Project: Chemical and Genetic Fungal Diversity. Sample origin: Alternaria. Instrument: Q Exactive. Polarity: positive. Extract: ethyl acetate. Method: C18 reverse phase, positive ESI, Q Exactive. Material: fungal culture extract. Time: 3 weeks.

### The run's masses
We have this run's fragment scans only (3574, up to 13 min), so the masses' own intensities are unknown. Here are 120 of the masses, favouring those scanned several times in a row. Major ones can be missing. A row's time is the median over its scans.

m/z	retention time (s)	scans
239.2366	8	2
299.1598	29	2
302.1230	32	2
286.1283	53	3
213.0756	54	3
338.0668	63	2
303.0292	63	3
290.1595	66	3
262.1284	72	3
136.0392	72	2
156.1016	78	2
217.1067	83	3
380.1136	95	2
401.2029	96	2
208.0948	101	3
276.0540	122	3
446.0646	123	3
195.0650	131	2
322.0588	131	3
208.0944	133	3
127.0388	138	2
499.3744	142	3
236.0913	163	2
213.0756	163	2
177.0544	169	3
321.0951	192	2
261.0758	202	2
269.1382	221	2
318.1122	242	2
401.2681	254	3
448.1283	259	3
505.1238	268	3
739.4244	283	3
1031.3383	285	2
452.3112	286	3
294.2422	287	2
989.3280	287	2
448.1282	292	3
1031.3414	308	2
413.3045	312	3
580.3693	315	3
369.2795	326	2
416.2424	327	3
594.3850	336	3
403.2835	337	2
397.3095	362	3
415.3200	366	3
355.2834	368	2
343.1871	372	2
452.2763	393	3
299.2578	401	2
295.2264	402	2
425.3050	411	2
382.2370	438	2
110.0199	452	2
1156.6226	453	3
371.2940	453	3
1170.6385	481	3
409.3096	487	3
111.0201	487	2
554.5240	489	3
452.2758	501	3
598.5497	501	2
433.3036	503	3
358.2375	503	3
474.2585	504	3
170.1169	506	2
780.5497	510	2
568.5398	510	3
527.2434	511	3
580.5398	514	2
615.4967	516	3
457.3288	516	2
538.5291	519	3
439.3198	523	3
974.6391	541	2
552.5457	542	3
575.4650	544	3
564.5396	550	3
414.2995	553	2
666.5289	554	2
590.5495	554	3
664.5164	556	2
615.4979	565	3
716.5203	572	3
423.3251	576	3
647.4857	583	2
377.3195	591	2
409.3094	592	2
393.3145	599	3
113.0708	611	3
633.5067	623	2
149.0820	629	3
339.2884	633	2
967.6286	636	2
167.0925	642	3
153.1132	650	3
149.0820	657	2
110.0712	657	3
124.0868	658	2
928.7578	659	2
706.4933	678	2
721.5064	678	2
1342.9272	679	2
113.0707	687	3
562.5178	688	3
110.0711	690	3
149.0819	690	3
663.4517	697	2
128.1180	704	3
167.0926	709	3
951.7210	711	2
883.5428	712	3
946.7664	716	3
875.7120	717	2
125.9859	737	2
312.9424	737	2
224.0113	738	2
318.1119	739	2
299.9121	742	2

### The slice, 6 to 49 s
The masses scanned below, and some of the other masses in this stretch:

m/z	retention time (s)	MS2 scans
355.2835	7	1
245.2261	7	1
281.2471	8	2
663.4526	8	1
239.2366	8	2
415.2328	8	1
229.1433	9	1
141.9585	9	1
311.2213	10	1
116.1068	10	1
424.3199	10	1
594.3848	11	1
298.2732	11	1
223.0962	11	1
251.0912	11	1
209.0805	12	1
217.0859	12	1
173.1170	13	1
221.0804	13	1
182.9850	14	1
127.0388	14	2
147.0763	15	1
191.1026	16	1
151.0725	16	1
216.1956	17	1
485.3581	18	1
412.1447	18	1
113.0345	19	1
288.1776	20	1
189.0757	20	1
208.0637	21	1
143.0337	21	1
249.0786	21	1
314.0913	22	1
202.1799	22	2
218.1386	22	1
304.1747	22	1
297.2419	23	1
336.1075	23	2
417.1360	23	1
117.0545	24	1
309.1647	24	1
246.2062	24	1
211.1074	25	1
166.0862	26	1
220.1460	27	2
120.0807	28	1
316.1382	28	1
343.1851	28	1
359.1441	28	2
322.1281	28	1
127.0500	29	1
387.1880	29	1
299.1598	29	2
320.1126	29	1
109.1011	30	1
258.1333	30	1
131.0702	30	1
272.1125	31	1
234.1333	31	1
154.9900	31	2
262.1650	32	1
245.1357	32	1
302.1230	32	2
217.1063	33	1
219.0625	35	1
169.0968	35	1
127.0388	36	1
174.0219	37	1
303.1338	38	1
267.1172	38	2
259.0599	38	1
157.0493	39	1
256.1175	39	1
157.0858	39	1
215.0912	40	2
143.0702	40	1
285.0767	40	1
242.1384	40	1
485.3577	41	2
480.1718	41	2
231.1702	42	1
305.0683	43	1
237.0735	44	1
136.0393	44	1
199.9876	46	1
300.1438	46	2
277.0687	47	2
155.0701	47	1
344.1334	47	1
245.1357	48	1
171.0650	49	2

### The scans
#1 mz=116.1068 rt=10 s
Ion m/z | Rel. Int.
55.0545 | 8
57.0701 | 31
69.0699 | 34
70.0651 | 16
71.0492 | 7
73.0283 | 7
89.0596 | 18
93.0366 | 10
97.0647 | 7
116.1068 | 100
Ion formula C6H14NO+; adduct and structure open.
Peak formulas, by exact mass: 55.0545: C4H7+ loss of C2H7NO | 57.0701: C4H9+ loss of C2H5NO | 69.0699: C5H9+ loss of CH5NO | 70.0651: C4H8N+ loss of C2H6O | 71.0492: C4H7O+ loss of C2H7N | 116.1068: C6H14NO+ (precursor)

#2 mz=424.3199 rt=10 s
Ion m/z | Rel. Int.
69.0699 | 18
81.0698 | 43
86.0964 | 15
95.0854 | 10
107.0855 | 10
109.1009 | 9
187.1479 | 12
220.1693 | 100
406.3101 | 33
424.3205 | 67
Ion formula C28H42NO2+; adduct and structure open.
Peak formulas, by exact mass: 69.0699: C5H9+ | 81.0698: C6H9+ | 86.0964: C5H12N+ | 95.0854: C7H11+ | 107.0855: C8H11+ | 109.1009: C8H13+ | 187.1479: C14H19+ | 220.1693: C14H22NO+ | 406.3101: C28H40NO+ loss of H2O | 424.3205: C28H42NO2+ (precursor)

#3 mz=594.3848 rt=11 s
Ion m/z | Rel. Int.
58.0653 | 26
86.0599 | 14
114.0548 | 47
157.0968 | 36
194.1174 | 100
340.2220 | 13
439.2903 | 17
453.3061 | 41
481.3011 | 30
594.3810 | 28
Formula C30H51N5O7, ion [M+H]+. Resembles Destruxin B (C(C(C)C)C1OC(=O)CCNC(=O)C(C)N(C)C(=O)C(C(C)C)N(C)C(=O)C(C(C)CC)NC(=O)C2CCCN2C1=O) but not peak for peak; possibly an isomer.
Peak formulas, by exact mass: 58.0653: C3H8N+ | 86.0599: C4H8NO+ | 114.0548: C5H8NO2+ | 157.0968: C7H13N2O2+ | 194.1174: C11H16NO2+ | 340.2220: C17H30N3O4+ | 453.3061: C23H41N4O5+ | 481.3011: C24H41N4O6+ | 594.3810: C30H52N5O7+ (precursor)

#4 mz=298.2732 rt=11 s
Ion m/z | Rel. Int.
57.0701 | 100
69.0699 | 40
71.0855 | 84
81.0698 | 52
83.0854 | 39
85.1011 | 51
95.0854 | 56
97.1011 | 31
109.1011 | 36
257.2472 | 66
Ion formula C18H36NO2+; adduct and structure open.
Peak formulas, by exact mass: 57.0701: C4H9+ | 69.0699: C5H9+ | 71.0855: C5H11+ | 81.0698: C6H9+ | 83.0854: C6H11+ | 85.1011: C6H13+ | 95.0854: C7H11+ | 97.1011: C7H13+ | 109.1011: C8H13+ | 257.2472: C16H33O2+ loss of C2H3N

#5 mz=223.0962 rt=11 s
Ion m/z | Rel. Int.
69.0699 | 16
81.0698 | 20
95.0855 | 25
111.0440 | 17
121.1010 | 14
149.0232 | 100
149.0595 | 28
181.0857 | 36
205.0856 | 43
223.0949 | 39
Ion formula C12H15O4+; adduct and structure open.
Peak formulas, by exact mass: 69.0699: C5H9+ | 81.0698: C6H9+ | 95.0855: C7H11+ | 111.0440: C6H7O2+ | 149.0232: C8H5O3+ loss of C4H10O | 149.0595: C9H9O2+ loss of C3H6O2 | 181.0857: C10H13O3+ loss of C2H2O | 205.0856: C12H13O3+ loss of H2O | 223.0949: C12H15O4+ (precursor)

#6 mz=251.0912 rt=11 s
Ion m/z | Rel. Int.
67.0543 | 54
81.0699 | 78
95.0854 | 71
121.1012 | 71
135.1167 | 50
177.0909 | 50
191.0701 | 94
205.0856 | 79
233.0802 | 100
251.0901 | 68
Ion formula C13H15O5+; adduct and structure open.
Peak formulas, by exact mass: 67.0543: C5H7+ | 81.0699: C6H9+ | 95.0854: C7H11+ | 135.1167: C10H15+ | 177.0909: C11H13O2+ loss of C2H2O3 | 191.0701: C11H11O3+ loss of C2H4O2 | 205.0856: C12H13O3+ loss of CH2O2 | 233.0802: C13H13O4+ loss of H2O | 251.0901: C13H15O5+ (precursor)

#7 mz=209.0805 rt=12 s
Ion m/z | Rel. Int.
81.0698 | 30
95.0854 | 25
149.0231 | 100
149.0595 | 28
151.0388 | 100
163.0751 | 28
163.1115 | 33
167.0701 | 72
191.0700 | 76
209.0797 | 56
Formula only (level 4): ion C11H13O4+; adduct uncertain.
Peak formulas, by exact mass: 81.0698: C6H9+ | 95.0854: C7H11+ | 149.0231: C8H5O3+ loss of C3H8O | 149.0595: C9H9O2+ loss of C2H4O2 | 151.0388: C8H7O3+ loss of C3H6O | 163.0751: C10H11O2+ loss of CH2O2 | 167.0701: C9H11O3+ loss of C2H2O | 191.0700: C11H11O3+ loss of H2O | 209.0797: C11H13O4+ (precursor)

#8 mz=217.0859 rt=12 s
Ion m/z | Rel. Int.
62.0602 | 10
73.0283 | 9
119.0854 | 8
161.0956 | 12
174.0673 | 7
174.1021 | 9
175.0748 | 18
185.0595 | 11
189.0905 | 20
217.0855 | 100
Ion formula C13H13O3+; adduct and structure open.
Peak formulas, by exact mass: 73.0283: C3H5O2+ | 119.0854: C9H11+ loss of C4H2O3 | 161.0956: C11H13O+ loss of C2O2 | 174.0673: C11H10O2+• | 175.0748: C11H11O2+ loss of C2H2O | 185.0595: C12H9O2+ loss of CH4O | 189.0905: C12H13O2+ loss of CO | 217.0855: C13H13O3+ (precursor)

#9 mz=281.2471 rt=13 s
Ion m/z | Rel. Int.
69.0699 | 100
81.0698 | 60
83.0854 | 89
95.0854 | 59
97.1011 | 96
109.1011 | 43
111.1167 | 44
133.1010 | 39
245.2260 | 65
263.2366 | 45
Ion formula C18H33O2+; adduct and structure open. Class: Fatty Acyls.
Peak formulas, by exact mass: 69.0699: C5H9+ | 81.0698: C6H9+ | 83.0854: C6H11+ | 95.0854: C7H11+ | 97.1011: C7H13+ | 109.1011: C8H13+ | 111.1167: C8H15+ | 133.1010: C10H13+ | 245.2260: C18H29+ loss of 2 H2O | 263.2366: C18H31O+ loss of H2O

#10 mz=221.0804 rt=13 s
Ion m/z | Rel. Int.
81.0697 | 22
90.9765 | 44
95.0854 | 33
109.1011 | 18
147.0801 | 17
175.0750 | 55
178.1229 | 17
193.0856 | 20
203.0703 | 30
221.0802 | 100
Ion formula C12H13O4+; adduct and structure open.
Peak formulas, by exact mass: 81.0697: C6H9+ | 147.0801: C10H11O+ loss of C2H2O3 | 175.0750: C11H11O2+ loss of CH2O2 | 193.0856: C11H13O3+ loss of CO | 203.0703: C12H11O3+ loss of H2O | 221.0802: C12H13O4+ (precursor)

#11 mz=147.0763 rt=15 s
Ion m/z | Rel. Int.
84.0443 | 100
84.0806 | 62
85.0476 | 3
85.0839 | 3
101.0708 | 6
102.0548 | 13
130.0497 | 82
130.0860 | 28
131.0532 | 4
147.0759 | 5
C5H10N2O3, seen as [M+H]+. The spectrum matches Glutamine, N=C(O)CCC(N)C(=O)O (MSI level 2).
Peak formulas, by exact mass: 84.0443: C4H6NO+ loss of CH5NO2 | 101.0708: C4H9N2O+ loss of CH2O2 | 102.0548: C4H8NO2+ loss of CH3NO | 130.0497: C5H8NO3+ loss of NH3 | 147.0759: C5H11N2O3+ (precursor)

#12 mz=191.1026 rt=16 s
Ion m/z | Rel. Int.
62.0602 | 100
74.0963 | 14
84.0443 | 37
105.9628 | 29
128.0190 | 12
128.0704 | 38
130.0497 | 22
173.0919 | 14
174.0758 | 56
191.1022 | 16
Ion formula C7H15N2O4+; adduct and structure open. Class: Carboxylic acids and derivatives.
Peak formulas, by exact mass: 62.0602: C2H8NO+ | 74.0963: C4H12N+ | 84.0443: C4H6NO+ | 128.0704: C6H10NO2+ loss of CH5NO2 | 130.0497: C5H8NO3+ loss of C2H7NO | 173.0919: C7H13N2O3+ loss of H2O | 174.0758: C7H12NO4+ loss of NH3 | 191.1022: C7H15N2O4+ (precursor)

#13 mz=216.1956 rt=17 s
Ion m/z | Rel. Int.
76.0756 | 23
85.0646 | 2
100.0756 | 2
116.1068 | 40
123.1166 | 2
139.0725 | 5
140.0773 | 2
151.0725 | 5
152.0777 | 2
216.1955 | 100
Likely formula C12H25NO2 ([M+H]+, ion C12H26NO2+).
Peak formulas, by exact mass: 76.0756: C3H10NO+ | 85.0646: C5H9O+ | 100.0756: C5H10NO+ | 116.1068: C6H14NO+ | 123.1166: C9H15+ | 216.1955: C12H26NO2+ (precursor)

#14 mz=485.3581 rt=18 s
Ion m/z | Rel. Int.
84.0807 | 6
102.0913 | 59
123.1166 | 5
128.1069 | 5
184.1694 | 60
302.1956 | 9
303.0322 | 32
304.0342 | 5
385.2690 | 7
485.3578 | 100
Likely formula C26H48N2O6 ([M+H]+, ion C26H49N2O6+).
Peak formulas, by exact mass: 84.0807: C5H10N+ | 102.0913: C5H12NO+ | 123.1166: C9H15+ | 128.1069: C7H14NO+ | 184.1694: C11H22NO+ | 302.1956: C15H28NO5+ | 385.2690: C20H37N2O5+ | 485.3578: C26H49N2O6+ (precursor)
Structure candidates for C26H48N2O6 [M+H]+, most likely first: CC1(C)CC(OC(=O)CCC(=O)OC2CC(C)(C)N(CCO)C(C)(C)C2)CC(C)(C)N1CCO 31% | CC1(C)CC(O)CC(C)(C)N1CCOC(=O)CCC(=O)OCCN1C(C)(C)CC(O)CC1(C)C (in silico) 5% | CCON1C(C)(C)CC(OC(=O)CCC(=O)OC2CC(C)(C)N(OCC)C(C)(C)C2)CC1(C)C 4% | CC(O)N1C(C)(C)CC(OC(=O)CCC(=O)OC2CC(C)(C)N(C(C)O)C(C)(C)C2)CC1(C)C 3% | something else 57%

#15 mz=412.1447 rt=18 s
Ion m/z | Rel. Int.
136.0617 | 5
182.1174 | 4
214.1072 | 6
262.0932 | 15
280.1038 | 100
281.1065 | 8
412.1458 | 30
Likely formula C16H21N5O8 ([M+H]+, ion C16H22N5O8+).
Peak formulas, by exact mass: 136.0617: C5H6N5+ | 214.1072: C10H16NO4+ | 262.0932: C11H12N5O3+ | 280.1038: C11H14N5O4+ | 412.1458: C16H22N5O8+ (precursor)
Structure candidates for C16H21N5O8 [M+H]+, most likely first: O=C(O)CCCC(Nc1ncnc2c1ncn2C1OC(CO)C(O)C1O)C(=O)O (in silico) 16% | CC1(C(=O)[O-])Nc2c3ncn(C4OC(CO)C(O)C4O)c3nc[n+]2C(C)(O)C1O 8% | something else 76%

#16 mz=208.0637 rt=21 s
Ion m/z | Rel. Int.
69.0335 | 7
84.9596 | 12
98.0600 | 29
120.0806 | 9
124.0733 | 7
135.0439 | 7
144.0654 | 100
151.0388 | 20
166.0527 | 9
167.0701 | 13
Likely formula C7H13NO4S ([M+H]+, ion C7H14NO4S+).
Peak formulas, by exact mass: 69.0335: C4H5O+ | 98.0600: C5H8NO+ | 144.0654: C6H10NO3+ loss of CH4OS | 166.0527: C5H12NO3S+ loss of C2H2O
Structure candidates for C7H13NO4S [M+H]+, most likely first: N-Acetylmethionine sulfoxide, CC(=O)NC(CCS(C)=O)C(=O)O 46% | something else 54%

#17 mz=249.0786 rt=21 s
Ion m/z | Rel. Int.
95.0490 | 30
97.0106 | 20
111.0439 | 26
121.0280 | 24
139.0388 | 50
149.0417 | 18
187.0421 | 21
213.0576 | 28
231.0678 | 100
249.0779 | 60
Best ion formula, uncertain: C10H17O5S+.
Peak formulas, by exact mass: 95.0490: C6H7O+ | 97.0106: C5H5S+ | 111.0439: C6H7O2+ | 121.0280: C7H5O2+ | 139.0388: C7H7O3+ | 149.0417: C9H9S+ | 187.0421: C8H11O3S+ loss of C2H6O2 | 213.0576: C10H13O3S+ loss of 2 H2O | 231.0678: C10H15O4S+ loss of H2O | 249.0779: C10H17O5S+ (precursor)

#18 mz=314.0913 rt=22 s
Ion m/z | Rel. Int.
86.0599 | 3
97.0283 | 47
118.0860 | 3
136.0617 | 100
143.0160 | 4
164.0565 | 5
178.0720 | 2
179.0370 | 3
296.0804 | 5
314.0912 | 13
Putatively 5'-Deoxy-5'-(methylsulfinyl)adenosine (C11H15N5O4S, [M+H]+): CS(=O)CC1OC(n2cnc3c(N)ncnc32)C(O)C1O.
Peak formulas, by exact mass: 97.0283: C5H5O2+ | 136.0617: C5H6N5+ protonated adenine | 143.0160: C6H7O2S+ | 164.0565: C6H6N5O+ | 178.0720: C7H8N5O+ | 314.0912: C11H16N5O4S+ (precursor)

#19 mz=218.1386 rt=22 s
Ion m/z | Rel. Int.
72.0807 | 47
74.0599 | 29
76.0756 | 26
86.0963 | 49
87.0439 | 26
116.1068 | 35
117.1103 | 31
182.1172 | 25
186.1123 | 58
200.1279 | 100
Ion formula C10H20NO4+; adduct and structure open.
Peak formulas, by exact mass: 72.0807: C4H10N+ | 74.0599: C3H8NO+ | 76.0756: C3H10NO+ | 86.0963: C5H12N+ | 87.0439: C4H7O2+ | 116.1068: C6H14NO+ | 182.1172: C10H16NO2+ loss of 2 H2O | 186.1123: C9H16NO3+ loss of CH4O | 200.1279: C10H18NO3+ loss of H2O

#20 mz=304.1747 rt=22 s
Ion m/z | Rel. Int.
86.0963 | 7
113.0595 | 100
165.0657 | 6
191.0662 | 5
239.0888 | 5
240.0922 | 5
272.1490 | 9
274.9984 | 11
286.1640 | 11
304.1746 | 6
Ion formula C14H26NO6+; adduct and structure open. Class: Carboxylic acids and derivatives.
Peak formulas, by exact mass: 86.0963: C5H12N+ | 113.0595: C6H9O2+ | 272.1490: C13H22NO5+ loss of CH4O | 286.1640: C14H24NO5+ loss of H2O | 304.1746: C14H26NO6+ (precursor)

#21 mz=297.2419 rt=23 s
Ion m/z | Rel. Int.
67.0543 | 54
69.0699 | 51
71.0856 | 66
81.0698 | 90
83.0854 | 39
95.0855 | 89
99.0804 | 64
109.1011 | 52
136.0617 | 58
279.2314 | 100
Ion formula C18H33O3+; adduct and structure open.
Peak formulas, by exact mass: 67.0543: C5H7+ | 69.0699: C5H9+ | 71.0856: C5H11+ | 81.0698: C6H9+ | 83.0854: C6H11+ | 95.0855: C7H11+ | 99.0804: C6H11O+ | 109.1011: C8H13+ | 279.2314: C18H31O2+ loss of H2O

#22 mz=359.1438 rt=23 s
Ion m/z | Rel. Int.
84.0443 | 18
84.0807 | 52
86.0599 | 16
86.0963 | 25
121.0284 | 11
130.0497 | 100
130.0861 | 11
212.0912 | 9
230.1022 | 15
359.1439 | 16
Best ion formula, uncertain: C15H23N2O8+.
Peak formulas, by exact mass: 84.0443: C4H6NO+ | 84.0807: C5H10N+ | 86.0599: C4H8NO+ | 86.0963: C5H12N+ | 121.0284: C7H5O2+ | 130.0497: C5H8NO3+ | 130.0861: C6H12NO2+ | 212.0912: C10H14NO4+ | 230.1022: C10H16NO5+ | 359.1439: C15H23N2O8+ (precursor)

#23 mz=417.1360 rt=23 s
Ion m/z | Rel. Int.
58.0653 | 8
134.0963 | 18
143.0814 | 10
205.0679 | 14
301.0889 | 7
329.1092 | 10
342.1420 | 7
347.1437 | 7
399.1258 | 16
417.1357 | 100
Neutral losses: H2O to 399.1258. Low-mass fragments fit 143.0814 C6H11N2O2+, 134.0963 C9H12N+, 58.0653 C3H8N+.

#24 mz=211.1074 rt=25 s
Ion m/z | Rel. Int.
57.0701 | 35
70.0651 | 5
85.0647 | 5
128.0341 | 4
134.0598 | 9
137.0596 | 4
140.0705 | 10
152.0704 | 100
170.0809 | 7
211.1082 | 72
Ion formula C10H15N2O3+; adduct and structure open.
Peak formulas, by exact mass: 57.0701: C4H9+ | 70.0651: C4H8N+ | 85.0647: C5H9O+ | 128.0341: C5H6NO3+ loss of C5H9N | 134.0598: C8H8NO+ loss of C2H7NO2 | 137.0596: C8H9O2+ loss of C2H6N2O | 140.0705: C7H10NO2+ loss of C3H5NO | 152.0704: C8H10NO2+ loss of C2H5NO | 170.0809: C8H12NO3+ loss of C2H3N | 211.1082: C10H15N2O3+ (precursor)
Structure candidates for C10H14N2O3 [M+H]+, most likely first: CC(=O)NCc1c(CO)cnc(C)c1O 14% | CC(=O)NCc1c(O)c(=O)cc(C)n1C 5% | something else 81%

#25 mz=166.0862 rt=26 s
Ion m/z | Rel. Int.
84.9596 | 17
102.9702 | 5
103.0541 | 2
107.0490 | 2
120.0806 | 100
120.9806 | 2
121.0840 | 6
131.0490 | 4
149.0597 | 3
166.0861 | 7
Ion formula C9H12NO2+; adduct and structure open.
Peak formulas, by exact mass: 120.0806: C8H10N+ loss of CH2O2 | 166.0861: C9H12NO2+ (precursor)

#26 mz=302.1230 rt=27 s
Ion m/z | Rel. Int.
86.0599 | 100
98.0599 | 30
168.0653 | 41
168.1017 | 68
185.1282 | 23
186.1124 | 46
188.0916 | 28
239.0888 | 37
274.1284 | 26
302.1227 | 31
Ion formula C13H20NO7+; adduct and structure open.
Peak formulas, by exact mass: 86.0599: C4H8NO+ | 98.0599: C5H8NO+ | 168.0653: C8H10NO3+ | 168.1017: C9H14NO2+ | 186.1124: C9H16NO3+ | 188.0916: C8H14NO4+ | 274.1284: C12H20NO6+ loss of CO | 302.1227: C13H20NO7+ (precursor)

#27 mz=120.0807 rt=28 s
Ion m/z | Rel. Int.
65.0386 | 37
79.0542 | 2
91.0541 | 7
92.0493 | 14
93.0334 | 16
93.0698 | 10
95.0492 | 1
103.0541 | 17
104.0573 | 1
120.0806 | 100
Ion formula C8H10N+; adduct and structure open.
Peak formulas, by exact mass: 65.0386: C5H5+ loss of C3H5N | 79.0542: C6H7+ loss of C2H3N | 91.0541: C7H7+ loss of CH3N | 92.0493: C6H6N+ loss of C2H4 | 93.0698: C7H9+ loss of HCN | 103.0541: C8H7+ loss of NH3 | 120.0806: C8H10N+ (precursor)

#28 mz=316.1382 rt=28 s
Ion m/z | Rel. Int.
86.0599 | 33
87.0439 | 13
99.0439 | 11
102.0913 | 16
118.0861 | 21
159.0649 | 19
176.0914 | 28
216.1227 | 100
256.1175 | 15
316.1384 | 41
Best ion formula, uncertain: C14H22NO7+.
Peak formulas, by exact mass: 86.0599: C4H8NO+ | 87.0439: C4H7O2+ | 99.0439: C5H7O2+ | 102.0913: C5H12NO+ | 118.0861: C5H12NO2+ | 159.0649: C7H11O4+ | 176.0914: C7H14NO4+ | 216.1227: C10H18NO4+ | 256.1175: C12H18NO5+ loss of C2H4O2 | 316.1384: C14H22NO7+ (precursor)

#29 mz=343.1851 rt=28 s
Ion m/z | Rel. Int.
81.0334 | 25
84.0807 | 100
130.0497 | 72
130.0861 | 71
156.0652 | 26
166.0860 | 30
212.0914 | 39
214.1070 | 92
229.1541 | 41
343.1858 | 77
Likely formula C16H26N2O6 ([M+H]+, ion C16H27N2O6+).
Peak formulas, by exact mass: 81.0334: C5H5O+ | 84.0807: C5H10N+ | 130.0497: C5H8NO3+ | 130.0861: C6H12NO2+ | 156.0652: C7H10NO3+ | 166.0860: C9H12NO2+ | 212.0914: C10H14NO4+ | 214.1070: C10H16NO4+ | 229.1541: C11H21N2O3+ | 343.1858: C16H27N2O6+ (precursor)

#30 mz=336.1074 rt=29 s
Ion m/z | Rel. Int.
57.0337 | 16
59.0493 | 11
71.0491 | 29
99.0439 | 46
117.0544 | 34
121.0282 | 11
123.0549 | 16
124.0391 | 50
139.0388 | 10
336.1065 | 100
Ion formula C16H18NO7+; adduct and structure open.
Peak formulas, by exact mass: 57.0337: C3H5O+ | 59.0493: C3H7O+ | 71.0491: C4H7O+ | 99.0439: C5H7O2+ | 117.0544: C5H9O3+ | 121.0282: C7H5O2+ | 124.0391: C6H6NO2+ | 139.0388: C7H7O3+ | 336.1065: C16H18NO7+ (precursor)

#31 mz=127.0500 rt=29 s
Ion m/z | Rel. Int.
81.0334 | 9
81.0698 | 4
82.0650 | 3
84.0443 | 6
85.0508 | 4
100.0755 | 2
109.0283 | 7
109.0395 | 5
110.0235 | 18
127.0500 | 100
Likely formula C5H6N2O2 ([M+H]+, ion C5H7N2O2+).
Peak formulas, by exact mass: 84.0443: C4H6NO+ loss of HNCO | 109.0395: C5H5N2O+ loss of H2O | 110.0235: C5H4NO2+ loss of NH3 | 127.0500: C5H7N2O2+ (precursor)
Structure candidates for C5H6N2O2 [M+H]+, most likely first: Thymine, Cc1cnc(O)nc1O 15% | something else 85%

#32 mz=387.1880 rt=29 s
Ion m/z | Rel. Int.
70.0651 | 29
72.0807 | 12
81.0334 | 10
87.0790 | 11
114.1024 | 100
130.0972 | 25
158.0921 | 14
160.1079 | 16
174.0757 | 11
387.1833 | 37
Low-mass fragments fit 160.1079 C6H14N3O2+, 158.0921 C6H12N3O2+, 130.0972 C5H12N3O+, 114.1024 C5H12N3+, 81.0334 C5H5O+, 72.0807 C4H10N+, 70.0651 C4H8N+. Often a marker: 70.0651 (proline immonium); isomers are possible.

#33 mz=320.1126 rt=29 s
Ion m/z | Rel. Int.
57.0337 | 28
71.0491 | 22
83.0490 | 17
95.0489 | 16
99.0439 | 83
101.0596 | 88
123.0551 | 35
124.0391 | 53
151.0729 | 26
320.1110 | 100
Ion formula C16H18NO6+; adduct and structure open.
Peak formulas, by exact mass: 57.0337: C3H5O+ | 71.0491: C4H7O+ | 83.0490: C5H7O+ | 95.0489: C6H7O+ | 99.0439: C5H7O2+ | 101.0596: C5H9O2+ | 124.0391: C6H6NO2+ | 320.1110: C16H18NO6+ (precursor)

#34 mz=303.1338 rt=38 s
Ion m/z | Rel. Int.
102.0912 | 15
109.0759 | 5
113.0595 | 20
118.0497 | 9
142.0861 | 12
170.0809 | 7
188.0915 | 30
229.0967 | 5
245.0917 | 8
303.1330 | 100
Likely formula C16H18N2O4 ([M+H]+, ion C16H19N2O4+).
Peak formulas, by exact mass: 102.0912: C5H12NO+ | 109.0759: C6H9N2+ | 113.0595: C6H9O2+ | 118.0497: C4H8NO3+ | 142.0861: C7H12NO2+ | 170.0809: C8H12NO3+ | 188.0915: C8H14NO4+ | 229.0967: C13H13N2O2+ loss of C3H6O2 | 245.0917: C13H13N2O3+ loss of C3H6O | 303.1330: C16H19N2O4+ (precursor)

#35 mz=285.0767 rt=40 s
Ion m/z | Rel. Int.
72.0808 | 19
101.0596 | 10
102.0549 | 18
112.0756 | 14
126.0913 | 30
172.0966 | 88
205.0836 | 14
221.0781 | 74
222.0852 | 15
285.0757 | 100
Low-mass fragments fit 126.0913 C7H12NO+, 112.0756 C6H10NO+, 102.0549 C4H8NO2+, 101.0596 C5H9O2+, 72.0808 C4H10N+.

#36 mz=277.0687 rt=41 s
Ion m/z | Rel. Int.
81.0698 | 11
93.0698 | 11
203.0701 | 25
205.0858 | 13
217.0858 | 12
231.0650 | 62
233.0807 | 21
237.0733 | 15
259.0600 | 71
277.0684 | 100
Low-mass fragments fit 93.0698 C7H9+, 81.0698 C6H9+.

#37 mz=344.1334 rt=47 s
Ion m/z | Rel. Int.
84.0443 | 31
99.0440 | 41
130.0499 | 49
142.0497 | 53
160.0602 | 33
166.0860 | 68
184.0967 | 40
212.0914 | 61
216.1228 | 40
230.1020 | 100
Ion formula C15H22NO8+; adduct and structure open.
Peak formulas, by exact mass: 84.0443: C4H6NO+ | 99.0440: C5H7O2+ | 130.0499: C5H8NO3+ | 142.0497: C6H8NO3+ | 160.0602: C6H10NO4+ | 166.0860: C9H12NO2+ | 184.0967: C9H14NO3+ | 212.0914: C10H14NO4+ | 216.1228: C10H18NO4+ | 230.1020: C10H16NO5+

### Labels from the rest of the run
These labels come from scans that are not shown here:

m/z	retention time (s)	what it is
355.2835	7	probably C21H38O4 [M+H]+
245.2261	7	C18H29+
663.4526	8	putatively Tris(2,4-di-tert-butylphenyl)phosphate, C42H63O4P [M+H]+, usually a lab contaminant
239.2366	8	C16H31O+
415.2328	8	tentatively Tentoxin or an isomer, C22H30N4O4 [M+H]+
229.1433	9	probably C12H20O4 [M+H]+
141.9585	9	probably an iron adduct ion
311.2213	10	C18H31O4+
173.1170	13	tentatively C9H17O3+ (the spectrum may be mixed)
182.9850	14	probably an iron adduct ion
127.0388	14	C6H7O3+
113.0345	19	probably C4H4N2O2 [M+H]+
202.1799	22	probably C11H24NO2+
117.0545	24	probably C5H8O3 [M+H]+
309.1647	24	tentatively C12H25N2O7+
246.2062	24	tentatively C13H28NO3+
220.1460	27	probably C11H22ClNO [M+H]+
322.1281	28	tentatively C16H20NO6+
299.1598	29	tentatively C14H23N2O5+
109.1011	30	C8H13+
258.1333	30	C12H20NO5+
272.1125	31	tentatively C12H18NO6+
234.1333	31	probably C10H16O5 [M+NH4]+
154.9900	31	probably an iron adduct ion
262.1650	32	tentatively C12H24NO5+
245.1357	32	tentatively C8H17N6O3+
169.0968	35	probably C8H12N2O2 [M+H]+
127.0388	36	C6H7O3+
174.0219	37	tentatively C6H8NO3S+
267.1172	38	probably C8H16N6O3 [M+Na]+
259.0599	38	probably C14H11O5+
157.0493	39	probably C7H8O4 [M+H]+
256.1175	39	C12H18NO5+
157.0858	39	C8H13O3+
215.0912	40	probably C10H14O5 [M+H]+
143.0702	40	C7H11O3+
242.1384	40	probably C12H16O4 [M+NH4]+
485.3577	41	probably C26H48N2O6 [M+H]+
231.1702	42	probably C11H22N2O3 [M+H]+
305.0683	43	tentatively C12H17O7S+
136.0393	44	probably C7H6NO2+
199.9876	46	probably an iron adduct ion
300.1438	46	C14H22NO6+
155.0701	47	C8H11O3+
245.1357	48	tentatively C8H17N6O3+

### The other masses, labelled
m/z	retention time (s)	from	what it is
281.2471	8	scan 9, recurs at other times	C18H33O2+ (perhaps background, or a peak's tail)
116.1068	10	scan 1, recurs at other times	C6H14NO+ (perhaps background, or a peak's tail)
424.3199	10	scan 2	C28H42NO2+
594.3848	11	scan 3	tentatively Destruxin B or an isomer, C30H51N5O7 [M+H]+
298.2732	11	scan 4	C18H36NO2+
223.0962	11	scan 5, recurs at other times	C12H15O4+ (perhaps background, or a peak's tail)
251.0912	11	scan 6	C13H15O5+
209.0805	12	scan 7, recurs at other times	C11H13O4+ (perhaps background, or a peak's tail)
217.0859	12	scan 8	C13H13O3+
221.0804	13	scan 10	C12H13O4+
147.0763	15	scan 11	putatively Glutamine, C5H10N2O3 [M+H]+
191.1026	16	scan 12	C7H15N2O4+
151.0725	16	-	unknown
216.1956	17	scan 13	probably C12H25NO2 [M+H]+
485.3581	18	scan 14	probably C26H48N2O6 [M+H]+
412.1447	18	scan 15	probably C16H21N5O8 [M+H]+
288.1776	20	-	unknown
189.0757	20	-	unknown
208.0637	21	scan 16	probably C7H13NO4S [M+H]+
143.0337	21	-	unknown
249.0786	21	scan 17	tentatively C10H17O5S+
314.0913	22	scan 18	putatively 5'-Deoxy-5'-(methylsulfinyl)adenosine, C11H15N5O4S [M+H]+
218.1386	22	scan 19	C10H20NO4+
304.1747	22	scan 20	C14H26NO6+
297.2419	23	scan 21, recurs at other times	C18H33O3+ (perhaps background, or a peak's tail)
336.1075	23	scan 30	C16H18NO7+
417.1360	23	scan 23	unknown
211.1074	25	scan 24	C10H15N2O3+
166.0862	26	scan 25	C9H12NO2+
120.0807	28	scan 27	C8H10N+
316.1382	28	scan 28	tentatively C14H22NO7+
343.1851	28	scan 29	probably C16H26N2O6 [M+H]+
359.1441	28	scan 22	tentatively C15H23N2O8+
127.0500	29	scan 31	probably C5H6N2O2 [M+H]+
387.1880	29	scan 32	unknown
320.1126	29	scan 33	C16H18NO6+
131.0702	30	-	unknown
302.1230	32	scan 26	C13H20NO7+
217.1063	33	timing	probably [M+H]+ of the molecule that gives 234.1333 (C10H16O5)
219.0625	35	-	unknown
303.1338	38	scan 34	probably C16H18N2O4 [M+H]+
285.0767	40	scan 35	unknown
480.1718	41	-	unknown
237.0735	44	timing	probably [M+Na]+ of the molecule that gives 215.0912 (C10H14O5)
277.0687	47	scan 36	unknown
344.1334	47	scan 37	C15H22NO8+
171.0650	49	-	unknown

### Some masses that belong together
- At 31 s, 2 masses probably come from one molecule, C10H16O5: 234.1333 [M+NH4]+ and 217.1063 [M+H]+.
- At 40 s, 2 masses probably come from one molecule, C10H14O5: 215.0912 [M+H]+ and 237.0735 [M+Na]+.